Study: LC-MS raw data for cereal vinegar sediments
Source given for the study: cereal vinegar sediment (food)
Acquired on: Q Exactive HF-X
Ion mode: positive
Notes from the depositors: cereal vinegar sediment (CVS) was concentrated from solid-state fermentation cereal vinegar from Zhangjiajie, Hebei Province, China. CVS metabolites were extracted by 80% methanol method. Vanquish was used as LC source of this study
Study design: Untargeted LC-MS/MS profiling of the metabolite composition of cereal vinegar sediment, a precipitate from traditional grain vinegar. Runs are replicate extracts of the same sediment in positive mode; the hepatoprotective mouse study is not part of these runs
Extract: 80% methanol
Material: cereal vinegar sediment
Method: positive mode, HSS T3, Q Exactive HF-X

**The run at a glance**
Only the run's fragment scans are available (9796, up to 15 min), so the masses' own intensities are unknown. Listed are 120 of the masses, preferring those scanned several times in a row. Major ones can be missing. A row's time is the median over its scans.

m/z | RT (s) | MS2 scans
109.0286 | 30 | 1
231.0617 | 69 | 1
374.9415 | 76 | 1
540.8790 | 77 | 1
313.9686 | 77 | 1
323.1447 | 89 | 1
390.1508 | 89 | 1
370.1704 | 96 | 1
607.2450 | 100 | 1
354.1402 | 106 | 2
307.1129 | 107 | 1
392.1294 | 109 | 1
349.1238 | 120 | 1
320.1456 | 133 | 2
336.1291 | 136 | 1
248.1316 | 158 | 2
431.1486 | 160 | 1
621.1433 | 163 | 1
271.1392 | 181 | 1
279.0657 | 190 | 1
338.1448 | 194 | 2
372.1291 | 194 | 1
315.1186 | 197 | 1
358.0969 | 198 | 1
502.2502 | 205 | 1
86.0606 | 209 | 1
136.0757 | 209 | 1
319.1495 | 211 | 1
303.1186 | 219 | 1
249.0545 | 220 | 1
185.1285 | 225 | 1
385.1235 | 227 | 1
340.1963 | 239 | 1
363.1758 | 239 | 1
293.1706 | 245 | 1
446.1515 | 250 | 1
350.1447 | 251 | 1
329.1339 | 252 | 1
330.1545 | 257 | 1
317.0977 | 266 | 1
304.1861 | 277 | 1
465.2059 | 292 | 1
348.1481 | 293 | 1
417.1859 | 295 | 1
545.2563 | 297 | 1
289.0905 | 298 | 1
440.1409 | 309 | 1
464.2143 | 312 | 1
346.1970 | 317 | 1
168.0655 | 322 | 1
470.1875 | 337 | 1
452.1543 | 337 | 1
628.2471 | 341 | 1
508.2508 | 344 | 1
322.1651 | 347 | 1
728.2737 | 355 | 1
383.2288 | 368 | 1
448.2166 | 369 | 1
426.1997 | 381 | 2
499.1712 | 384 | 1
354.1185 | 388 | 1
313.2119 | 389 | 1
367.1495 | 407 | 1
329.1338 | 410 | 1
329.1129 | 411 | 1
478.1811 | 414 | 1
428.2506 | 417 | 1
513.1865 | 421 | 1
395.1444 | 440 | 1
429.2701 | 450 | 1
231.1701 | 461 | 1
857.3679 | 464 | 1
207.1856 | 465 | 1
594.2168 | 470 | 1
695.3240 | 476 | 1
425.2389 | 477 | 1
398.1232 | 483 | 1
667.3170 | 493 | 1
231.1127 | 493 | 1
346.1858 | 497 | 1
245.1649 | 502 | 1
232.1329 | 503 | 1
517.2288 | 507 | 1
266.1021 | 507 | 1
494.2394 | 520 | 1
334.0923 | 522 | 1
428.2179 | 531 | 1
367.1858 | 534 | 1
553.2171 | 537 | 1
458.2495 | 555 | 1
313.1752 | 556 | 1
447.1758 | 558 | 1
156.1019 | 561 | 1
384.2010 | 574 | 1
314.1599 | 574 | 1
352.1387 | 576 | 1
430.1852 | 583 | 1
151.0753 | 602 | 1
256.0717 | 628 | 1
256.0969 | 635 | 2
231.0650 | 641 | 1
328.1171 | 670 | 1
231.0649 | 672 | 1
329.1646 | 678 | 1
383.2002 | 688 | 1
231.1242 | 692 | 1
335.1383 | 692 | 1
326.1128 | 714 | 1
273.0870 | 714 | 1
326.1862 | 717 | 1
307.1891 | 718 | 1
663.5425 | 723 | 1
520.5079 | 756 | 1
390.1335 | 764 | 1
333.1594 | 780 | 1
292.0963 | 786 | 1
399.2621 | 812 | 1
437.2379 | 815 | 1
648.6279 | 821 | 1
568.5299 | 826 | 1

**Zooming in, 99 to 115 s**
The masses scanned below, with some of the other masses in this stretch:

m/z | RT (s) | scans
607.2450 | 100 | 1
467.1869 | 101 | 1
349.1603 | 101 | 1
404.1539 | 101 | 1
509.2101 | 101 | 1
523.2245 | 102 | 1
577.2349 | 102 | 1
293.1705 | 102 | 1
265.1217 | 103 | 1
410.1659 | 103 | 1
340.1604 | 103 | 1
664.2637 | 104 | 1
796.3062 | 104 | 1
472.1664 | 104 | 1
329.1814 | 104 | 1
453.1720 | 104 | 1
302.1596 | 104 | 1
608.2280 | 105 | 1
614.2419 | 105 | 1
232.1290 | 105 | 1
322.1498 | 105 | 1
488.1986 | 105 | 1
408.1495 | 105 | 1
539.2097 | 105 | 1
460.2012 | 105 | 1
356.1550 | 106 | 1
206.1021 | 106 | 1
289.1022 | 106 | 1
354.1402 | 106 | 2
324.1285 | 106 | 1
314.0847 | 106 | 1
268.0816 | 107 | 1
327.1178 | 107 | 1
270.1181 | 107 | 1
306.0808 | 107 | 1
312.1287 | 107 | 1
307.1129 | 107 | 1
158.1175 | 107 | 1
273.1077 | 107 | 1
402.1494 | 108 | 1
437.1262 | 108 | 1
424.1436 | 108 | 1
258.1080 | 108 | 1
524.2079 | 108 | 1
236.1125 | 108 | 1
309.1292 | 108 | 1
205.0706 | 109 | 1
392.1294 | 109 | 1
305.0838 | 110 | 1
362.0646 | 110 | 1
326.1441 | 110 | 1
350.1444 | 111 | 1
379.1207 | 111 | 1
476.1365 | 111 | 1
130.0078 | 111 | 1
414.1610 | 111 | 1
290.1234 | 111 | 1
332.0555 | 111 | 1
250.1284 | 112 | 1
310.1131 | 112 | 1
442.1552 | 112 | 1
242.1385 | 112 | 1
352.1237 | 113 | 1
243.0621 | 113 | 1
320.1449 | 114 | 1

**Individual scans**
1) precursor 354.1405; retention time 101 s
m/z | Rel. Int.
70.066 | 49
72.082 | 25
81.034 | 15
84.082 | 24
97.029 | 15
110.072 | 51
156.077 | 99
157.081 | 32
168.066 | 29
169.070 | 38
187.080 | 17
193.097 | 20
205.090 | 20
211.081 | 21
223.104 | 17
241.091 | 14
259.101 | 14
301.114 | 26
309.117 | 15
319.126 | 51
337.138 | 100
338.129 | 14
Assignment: Tentative composition C13H24NO10+. A better scan would help confirm this.

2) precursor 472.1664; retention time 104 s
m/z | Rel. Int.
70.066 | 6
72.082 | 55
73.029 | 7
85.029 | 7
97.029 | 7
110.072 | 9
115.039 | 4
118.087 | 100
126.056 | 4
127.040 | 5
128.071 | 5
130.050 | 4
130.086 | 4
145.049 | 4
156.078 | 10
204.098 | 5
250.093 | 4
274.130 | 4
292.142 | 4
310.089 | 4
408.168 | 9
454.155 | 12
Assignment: Formula only (level 4): C20H19F2N9O3, [M+H]+.

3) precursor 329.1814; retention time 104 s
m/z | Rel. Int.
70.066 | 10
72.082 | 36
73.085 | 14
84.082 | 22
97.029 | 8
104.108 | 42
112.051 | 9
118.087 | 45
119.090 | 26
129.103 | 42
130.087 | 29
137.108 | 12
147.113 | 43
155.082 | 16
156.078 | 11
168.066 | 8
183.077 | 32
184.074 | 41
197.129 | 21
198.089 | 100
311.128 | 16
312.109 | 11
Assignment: Fragments with one fitting formula: 147.113 C6H15N2O2+, 129.103 C6H13N2O+, 118.087 C5H12NO2+, 104.108 C5H14NO+, 72.082 C4H10N+. Tentative formulas, best first: C14H25N4O5+, score 0.45.

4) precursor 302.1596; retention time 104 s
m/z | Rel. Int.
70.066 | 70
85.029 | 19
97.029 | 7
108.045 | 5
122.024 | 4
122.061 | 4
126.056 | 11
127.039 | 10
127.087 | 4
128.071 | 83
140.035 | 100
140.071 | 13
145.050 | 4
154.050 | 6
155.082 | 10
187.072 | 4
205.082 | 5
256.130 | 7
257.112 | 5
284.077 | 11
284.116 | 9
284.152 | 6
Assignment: Fragment formulas: 140.035 C6H6NO3+, 128.071 C6H10NO2+, 85.029 C4H5O2+, 70.066 C4H8N+. The ion is C14H24NO6+.

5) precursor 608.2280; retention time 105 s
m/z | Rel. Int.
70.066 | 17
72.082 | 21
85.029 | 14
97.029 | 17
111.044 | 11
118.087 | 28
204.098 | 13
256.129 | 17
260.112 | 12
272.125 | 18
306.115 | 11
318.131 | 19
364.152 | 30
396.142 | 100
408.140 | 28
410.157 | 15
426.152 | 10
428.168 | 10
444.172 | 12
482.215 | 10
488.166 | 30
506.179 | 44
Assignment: Precursor loses C6H12O6 to 428.168. Fragments with one fitting formula: 118.087 C5H12NO2+, 97.029 C5H5O2+, 85.029 C4H5O2+, 72.082 C4H10N+, 70.066 C4H8N+.

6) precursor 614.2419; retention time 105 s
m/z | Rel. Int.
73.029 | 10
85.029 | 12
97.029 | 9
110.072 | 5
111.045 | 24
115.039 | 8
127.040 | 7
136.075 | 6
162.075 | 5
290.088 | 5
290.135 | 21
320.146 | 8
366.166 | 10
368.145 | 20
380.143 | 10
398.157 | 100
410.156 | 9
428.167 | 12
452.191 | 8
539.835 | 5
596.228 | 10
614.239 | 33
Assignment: Fragments with one fitting formula: 115.039 C5H7O3+, 111.045 C6H7O2+, 97.029 C5H5O2+, 85.029 C4H5O2+, 73.029 C3H5O2+.

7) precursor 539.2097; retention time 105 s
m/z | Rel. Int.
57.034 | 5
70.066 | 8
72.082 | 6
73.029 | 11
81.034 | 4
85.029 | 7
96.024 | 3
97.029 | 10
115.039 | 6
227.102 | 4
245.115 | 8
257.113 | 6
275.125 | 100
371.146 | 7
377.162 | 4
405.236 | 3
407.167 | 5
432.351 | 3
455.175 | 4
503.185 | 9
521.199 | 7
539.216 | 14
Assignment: Fragment formulas: 275.125 C11H19N2O6+, 97.029 C5H5O2+, 73.029 C3H5O2+, 70.066 C4H8N+. Ion C21H35N2O14+, likely [M+H]+ of C21H34N2O14; structure open.

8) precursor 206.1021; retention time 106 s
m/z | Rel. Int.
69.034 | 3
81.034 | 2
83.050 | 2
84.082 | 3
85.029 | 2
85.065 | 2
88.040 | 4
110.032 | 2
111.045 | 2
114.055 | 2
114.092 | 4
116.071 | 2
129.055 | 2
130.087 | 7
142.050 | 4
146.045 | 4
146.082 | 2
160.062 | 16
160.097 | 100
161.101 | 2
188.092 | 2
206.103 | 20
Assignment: Assigned product ions: 160.097 C7H14NO3+, 160.062 C6H10NO4+, 130.087 C6H12NO2+. The ion is C8H16NO5+. Class: Carboxylic acids and derivatives.

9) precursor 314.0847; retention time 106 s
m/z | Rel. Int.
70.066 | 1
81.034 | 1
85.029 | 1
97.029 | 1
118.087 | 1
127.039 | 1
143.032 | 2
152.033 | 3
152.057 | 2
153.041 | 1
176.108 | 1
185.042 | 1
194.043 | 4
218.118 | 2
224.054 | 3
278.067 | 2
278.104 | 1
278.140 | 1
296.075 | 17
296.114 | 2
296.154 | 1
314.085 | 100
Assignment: Tentative composition C11H17NNaO8+. Another ion of the same compound would help confirm this.

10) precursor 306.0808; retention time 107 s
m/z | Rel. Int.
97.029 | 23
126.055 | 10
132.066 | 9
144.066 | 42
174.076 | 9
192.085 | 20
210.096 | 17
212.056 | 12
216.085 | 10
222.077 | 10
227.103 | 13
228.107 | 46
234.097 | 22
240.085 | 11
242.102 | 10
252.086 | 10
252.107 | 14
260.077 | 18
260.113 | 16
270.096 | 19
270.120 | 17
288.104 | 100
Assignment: Precursor loses CH2O2 to 260.077. Fragments with one fitting formula: 144.066 C6H10NO3+, 132.066 C5H10NO3+, 126.055 C6H8NO2+, 97.029 C5H5O2+.

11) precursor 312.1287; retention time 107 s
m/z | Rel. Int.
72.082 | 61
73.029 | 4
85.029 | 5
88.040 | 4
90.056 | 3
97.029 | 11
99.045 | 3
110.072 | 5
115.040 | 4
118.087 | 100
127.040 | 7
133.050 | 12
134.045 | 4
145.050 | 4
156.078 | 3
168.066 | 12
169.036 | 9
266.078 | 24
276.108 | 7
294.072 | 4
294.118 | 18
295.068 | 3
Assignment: Tentative composition C11H22NO9+. Another ion of the same compound would help confirm this.

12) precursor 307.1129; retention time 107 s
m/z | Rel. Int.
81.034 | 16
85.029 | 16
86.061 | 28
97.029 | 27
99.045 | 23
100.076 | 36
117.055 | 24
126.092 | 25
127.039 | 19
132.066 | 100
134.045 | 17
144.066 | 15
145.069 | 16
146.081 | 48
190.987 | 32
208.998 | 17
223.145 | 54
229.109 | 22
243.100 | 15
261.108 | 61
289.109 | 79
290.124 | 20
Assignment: Fragment formulas: 261.108 C10H17N2O6+, 132.066 C5H10NO3+. Ion C11H19N2O8+, likely [M+H]+ of C11H18N2O8; structure open.

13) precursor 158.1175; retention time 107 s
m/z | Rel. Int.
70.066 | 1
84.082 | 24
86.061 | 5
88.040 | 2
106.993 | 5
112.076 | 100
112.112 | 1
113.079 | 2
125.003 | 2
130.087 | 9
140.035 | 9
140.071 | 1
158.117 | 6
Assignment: Fragments: 130.087 C6H12NO2+, 112.076 C6H10NO+, 86.061 C4H8NO+, 84.082 C5H10N+. Ion C8H16NO2+, likely [M+H]+ of C8H15NO2; structure open.

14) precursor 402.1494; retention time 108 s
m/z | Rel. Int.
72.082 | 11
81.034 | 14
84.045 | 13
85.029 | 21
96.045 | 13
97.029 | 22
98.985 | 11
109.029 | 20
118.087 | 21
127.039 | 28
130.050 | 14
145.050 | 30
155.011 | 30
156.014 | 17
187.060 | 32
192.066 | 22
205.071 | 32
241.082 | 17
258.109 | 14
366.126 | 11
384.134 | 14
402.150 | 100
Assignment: Fragments with one fitting formula: 145.050 C6H9O4+, 127.039 C6H7O3+, 118.087 C5H12NO2+, 97.029 C5H5O2+, 85.029 C4H5O2+.

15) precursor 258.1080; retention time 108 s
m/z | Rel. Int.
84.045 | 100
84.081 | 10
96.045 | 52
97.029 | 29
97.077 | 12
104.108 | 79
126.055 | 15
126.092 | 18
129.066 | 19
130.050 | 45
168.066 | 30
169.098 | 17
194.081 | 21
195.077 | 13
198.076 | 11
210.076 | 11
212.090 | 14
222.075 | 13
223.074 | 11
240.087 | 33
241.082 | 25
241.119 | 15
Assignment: Fragment formulas: 241.082 C10H13N2O5+, 168.066 C8H10NO3+, 130.050 C5H8NO3+, 97.029 C5H5O2+, 96.045 C5H6NO+, 84.045 C4H6NO+. Tentative composition C10H16N3O5+.

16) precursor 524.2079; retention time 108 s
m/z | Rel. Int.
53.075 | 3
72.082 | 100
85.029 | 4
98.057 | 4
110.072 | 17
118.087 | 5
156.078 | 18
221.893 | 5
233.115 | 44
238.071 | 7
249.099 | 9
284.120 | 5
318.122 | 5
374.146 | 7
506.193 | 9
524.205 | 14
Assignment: Tentative composition C20H34N3O13+. Another ion of the same compound would help confirm this.

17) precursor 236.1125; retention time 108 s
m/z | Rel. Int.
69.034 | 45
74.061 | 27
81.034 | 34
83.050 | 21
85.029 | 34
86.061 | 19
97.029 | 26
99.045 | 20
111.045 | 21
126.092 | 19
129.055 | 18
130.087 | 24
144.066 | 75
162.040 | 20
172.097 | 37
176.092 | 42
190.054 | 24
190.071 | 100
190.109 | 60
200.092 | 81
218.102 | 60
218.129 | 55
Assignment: Fragments: 200.092 C9H14NO4+, 190.071 C7H12NO5+. Ion C9H18NO6+, likely [M+H]+ of C9H17NO6; structure open.

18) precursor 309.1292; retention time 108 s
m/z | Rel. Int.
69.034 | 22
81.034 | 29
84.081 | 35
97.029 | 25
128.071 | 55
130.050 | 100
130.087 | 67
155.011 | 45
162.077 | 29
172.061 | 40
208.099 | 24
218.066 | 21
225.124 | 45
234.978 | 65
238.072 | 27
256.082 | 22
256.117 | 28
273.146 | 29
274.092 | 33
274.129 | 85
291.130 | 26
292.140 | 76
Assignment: Precursor loses H2O + NH3 to 274.092, C3H9NO2 to 218.066. Ion C11H21N2O8+, likely [M+NH4]+ of C11H17NO8; structure open. Another ion of the same compound would help confirm this.

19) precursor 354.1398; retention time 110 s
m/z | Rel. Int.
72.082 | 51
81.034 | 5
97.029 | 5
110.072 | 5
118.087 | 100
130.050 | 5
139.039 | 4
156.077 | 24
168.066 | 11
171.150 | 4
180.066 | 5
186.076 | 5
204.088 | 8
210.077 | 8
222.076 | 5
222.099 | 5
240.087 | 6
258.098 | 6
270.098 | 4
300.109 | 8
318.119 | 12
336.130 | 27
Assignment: Fragment formulas: 336.130 C13H22NO9+, 118.087 C5H12NO2+, 72.082 C4H10N+. Ion C13H24NO10+, likely [M+H]+ of C13H23NO10; structure open.

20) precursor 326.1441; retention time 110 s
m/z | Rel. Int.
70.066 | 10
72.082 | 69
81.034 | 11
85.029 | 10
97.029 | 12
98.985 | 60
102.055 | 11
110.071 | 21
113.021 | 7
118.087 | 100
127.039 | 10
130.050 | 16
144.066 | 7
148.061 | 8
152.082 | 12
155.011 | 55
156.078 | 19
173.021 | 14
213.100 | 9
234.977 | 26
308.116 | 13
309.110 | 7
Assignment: The ion is C12H24NO9+. Another ion of the same compound would help confirm this.

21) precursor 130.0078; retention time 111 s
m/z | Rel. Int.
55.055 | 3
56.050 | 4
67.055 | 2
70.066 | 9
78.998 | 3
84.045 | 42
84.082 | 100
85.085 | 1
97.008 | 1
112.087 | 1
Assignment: Unassigned.

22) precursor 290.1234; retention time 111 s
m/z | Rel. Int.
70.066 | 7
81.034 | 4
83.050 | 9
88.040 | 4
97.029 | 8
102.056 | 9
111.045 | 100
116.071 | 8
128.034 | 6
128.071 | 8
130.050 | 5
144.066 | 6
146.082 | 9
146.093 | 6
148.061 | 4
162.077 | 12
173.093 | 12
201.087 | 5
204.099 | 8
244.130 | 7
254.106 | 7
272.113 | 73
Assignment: Assigned ions: 272.113 C12H18NO6+, 162.077 C6H12NO4+, 111.045 C6H7O2+. The ion is C12H20NO7+.

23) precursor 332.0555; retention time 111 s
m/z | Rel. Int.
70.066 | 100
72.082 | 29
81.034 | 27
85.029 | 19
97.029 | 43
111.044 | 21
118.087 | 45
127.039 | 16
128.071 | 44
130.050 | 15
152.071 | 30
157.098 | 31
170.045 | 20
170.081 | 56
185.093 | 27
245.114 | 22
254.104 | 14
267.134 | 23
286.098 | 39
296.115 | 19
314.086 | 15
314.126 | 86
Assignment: Fragments with one fitting formula: 157.098 C7H13N2O2+, 152.071 C8H10NO2+, 118.087 C5H12NO2+, 97.029 C5H5O2+, 70.066 C4H8N+.

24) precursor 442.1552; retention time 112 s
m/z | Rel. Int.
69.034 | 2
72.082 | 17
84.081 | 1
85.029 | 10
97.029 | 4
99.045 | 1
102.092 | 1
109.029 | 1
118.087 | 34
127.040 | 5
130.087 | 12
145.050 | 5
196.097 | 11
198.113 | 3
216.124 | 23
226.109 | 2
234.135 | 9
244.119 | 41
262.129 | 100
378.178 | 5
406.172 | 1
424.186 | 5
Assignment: Assigned ions: 262.129 C11H20NO6+, 244.119 C11H18NO5+, 216.124 C10H18NO4+, 196.097 C10H14NO3+. The ion is best explained as C16H28NO13+.

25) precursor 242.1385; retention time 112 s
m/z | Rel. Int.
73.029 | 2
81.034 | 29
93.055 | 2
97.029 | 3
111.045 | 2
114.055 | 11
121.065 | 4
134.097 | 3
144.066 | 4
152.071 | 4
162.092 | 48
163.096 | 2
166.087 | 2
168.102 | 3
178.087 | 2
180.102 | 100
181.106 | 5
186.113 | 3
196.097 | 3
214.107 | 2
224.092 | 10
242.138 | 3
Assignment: Ion C12H20NO4+, likely [M+H]+ of C12H19NO4; structure open.

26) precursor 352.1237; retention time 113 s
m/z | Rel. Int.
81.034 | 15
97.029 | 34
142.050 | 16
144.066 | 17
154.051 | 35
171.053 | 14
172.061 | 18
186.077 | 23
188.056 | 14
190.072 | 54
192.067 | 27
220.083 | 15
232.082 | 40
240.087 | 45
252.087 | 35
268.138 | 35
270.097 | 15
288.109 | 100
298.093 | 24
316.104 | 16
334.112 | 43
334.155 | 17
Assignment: Fragments: 288.109 C12H18NO7+, 252.087 C12H14NO5+, 240.087 C11H14NO5+, 232.082 C9H14NO6+, 190.072 C7H12NO5+, 154.051 C7H8NO3+. The ion is C13H22NO10+.

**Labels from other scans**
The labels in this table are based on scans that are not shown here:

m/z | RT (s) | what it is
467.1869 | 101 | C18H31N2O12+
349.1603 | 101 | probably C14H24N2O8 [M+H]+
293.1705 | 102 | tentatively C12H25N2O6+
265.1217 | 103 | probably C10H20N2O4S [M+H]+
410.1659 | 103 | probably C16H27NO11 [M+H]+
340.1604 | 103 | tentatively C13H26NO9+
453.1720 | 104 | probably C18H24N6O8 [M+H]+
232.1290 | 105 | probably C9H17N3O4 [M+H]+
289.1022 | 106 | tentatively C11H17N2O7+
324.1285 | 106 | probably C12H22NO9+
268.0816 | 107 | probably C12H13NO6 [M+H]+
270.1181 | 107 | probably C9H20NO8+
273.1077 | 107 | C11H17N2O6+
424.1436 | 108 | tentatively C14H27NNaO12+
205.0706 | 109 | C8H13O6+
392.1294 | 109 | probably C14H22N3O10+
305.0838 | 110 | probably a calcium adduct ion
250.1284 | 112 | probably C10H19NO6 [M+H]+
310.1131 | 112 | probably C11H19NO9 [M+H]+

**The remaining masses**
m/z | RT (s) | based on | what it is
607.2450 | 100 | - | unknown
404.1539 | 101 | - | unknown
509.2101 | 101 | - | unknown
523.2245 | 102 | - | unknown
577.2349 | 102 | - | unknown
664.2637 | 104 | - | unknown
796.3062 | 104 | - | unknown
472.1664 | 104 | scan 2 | probably C20H19F2N9O3 [M+H]+
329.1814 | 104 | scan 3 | unknown
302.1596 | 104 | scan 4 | C14H24NO6+
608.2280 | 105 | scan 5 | unknown
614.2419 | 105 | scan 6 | unknown
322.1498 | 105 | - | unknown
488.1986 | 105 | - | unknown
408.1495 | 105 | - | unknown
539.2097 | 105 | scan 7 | probably C21H34N2O14 [M+H]+
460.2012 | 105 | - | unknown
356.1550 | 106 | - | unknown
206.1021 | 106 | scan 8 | C8H16NO5+
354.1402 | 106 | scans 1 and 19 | probably C13H23NO10 [M+H]+
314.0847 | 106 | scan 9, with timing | probably [M+Na]+ of the molecule that gives 309.1292 (C11H17NO8)
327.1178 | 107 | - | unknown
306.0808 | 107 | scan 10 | unknown
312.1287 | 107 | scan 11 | tentatively C11H22NO9+
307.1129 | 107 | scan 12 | probably C11H18N2O8 [M+H]+
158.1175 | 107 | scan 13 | probably C8H15NO2 [M+H]+
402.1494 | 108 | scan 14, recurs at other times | unknown (perhaps background, or a peak's tail)
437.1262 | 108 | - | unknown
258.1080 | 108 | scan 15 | tentatively C10H16N3O5+
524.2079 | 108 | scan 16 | tentatively C20H34N3O13+
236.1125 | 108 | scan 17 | probably C9H17NO6 [M+H]+
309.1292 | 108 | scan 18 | probably C11H17NO8 [M+NH4]+
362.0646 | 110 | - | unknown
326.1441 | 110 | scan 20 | probably C12H24NO9+
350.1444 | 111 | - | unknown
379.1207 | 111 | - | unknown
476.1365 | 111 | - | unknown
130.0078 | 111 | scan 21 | unknown
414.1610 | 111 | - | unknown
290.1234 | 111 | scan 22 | C12H20NO7+
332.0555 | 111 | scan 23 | unknown
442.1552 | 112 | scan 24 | C16H28NO13+
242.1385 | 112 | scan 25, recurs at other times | probably C12H19NO4 [M+H]+ (perhaps background, or a peak's tail)
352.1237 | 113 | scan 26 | C13H22NO10+
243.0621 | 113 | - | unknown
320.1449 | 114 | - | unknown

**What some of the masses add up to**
- At 108 s, 2 masses probably come from one molecule, C11H17NO8: 309.1292 [M+NH4]+ and 314.0847 [M+Na]+.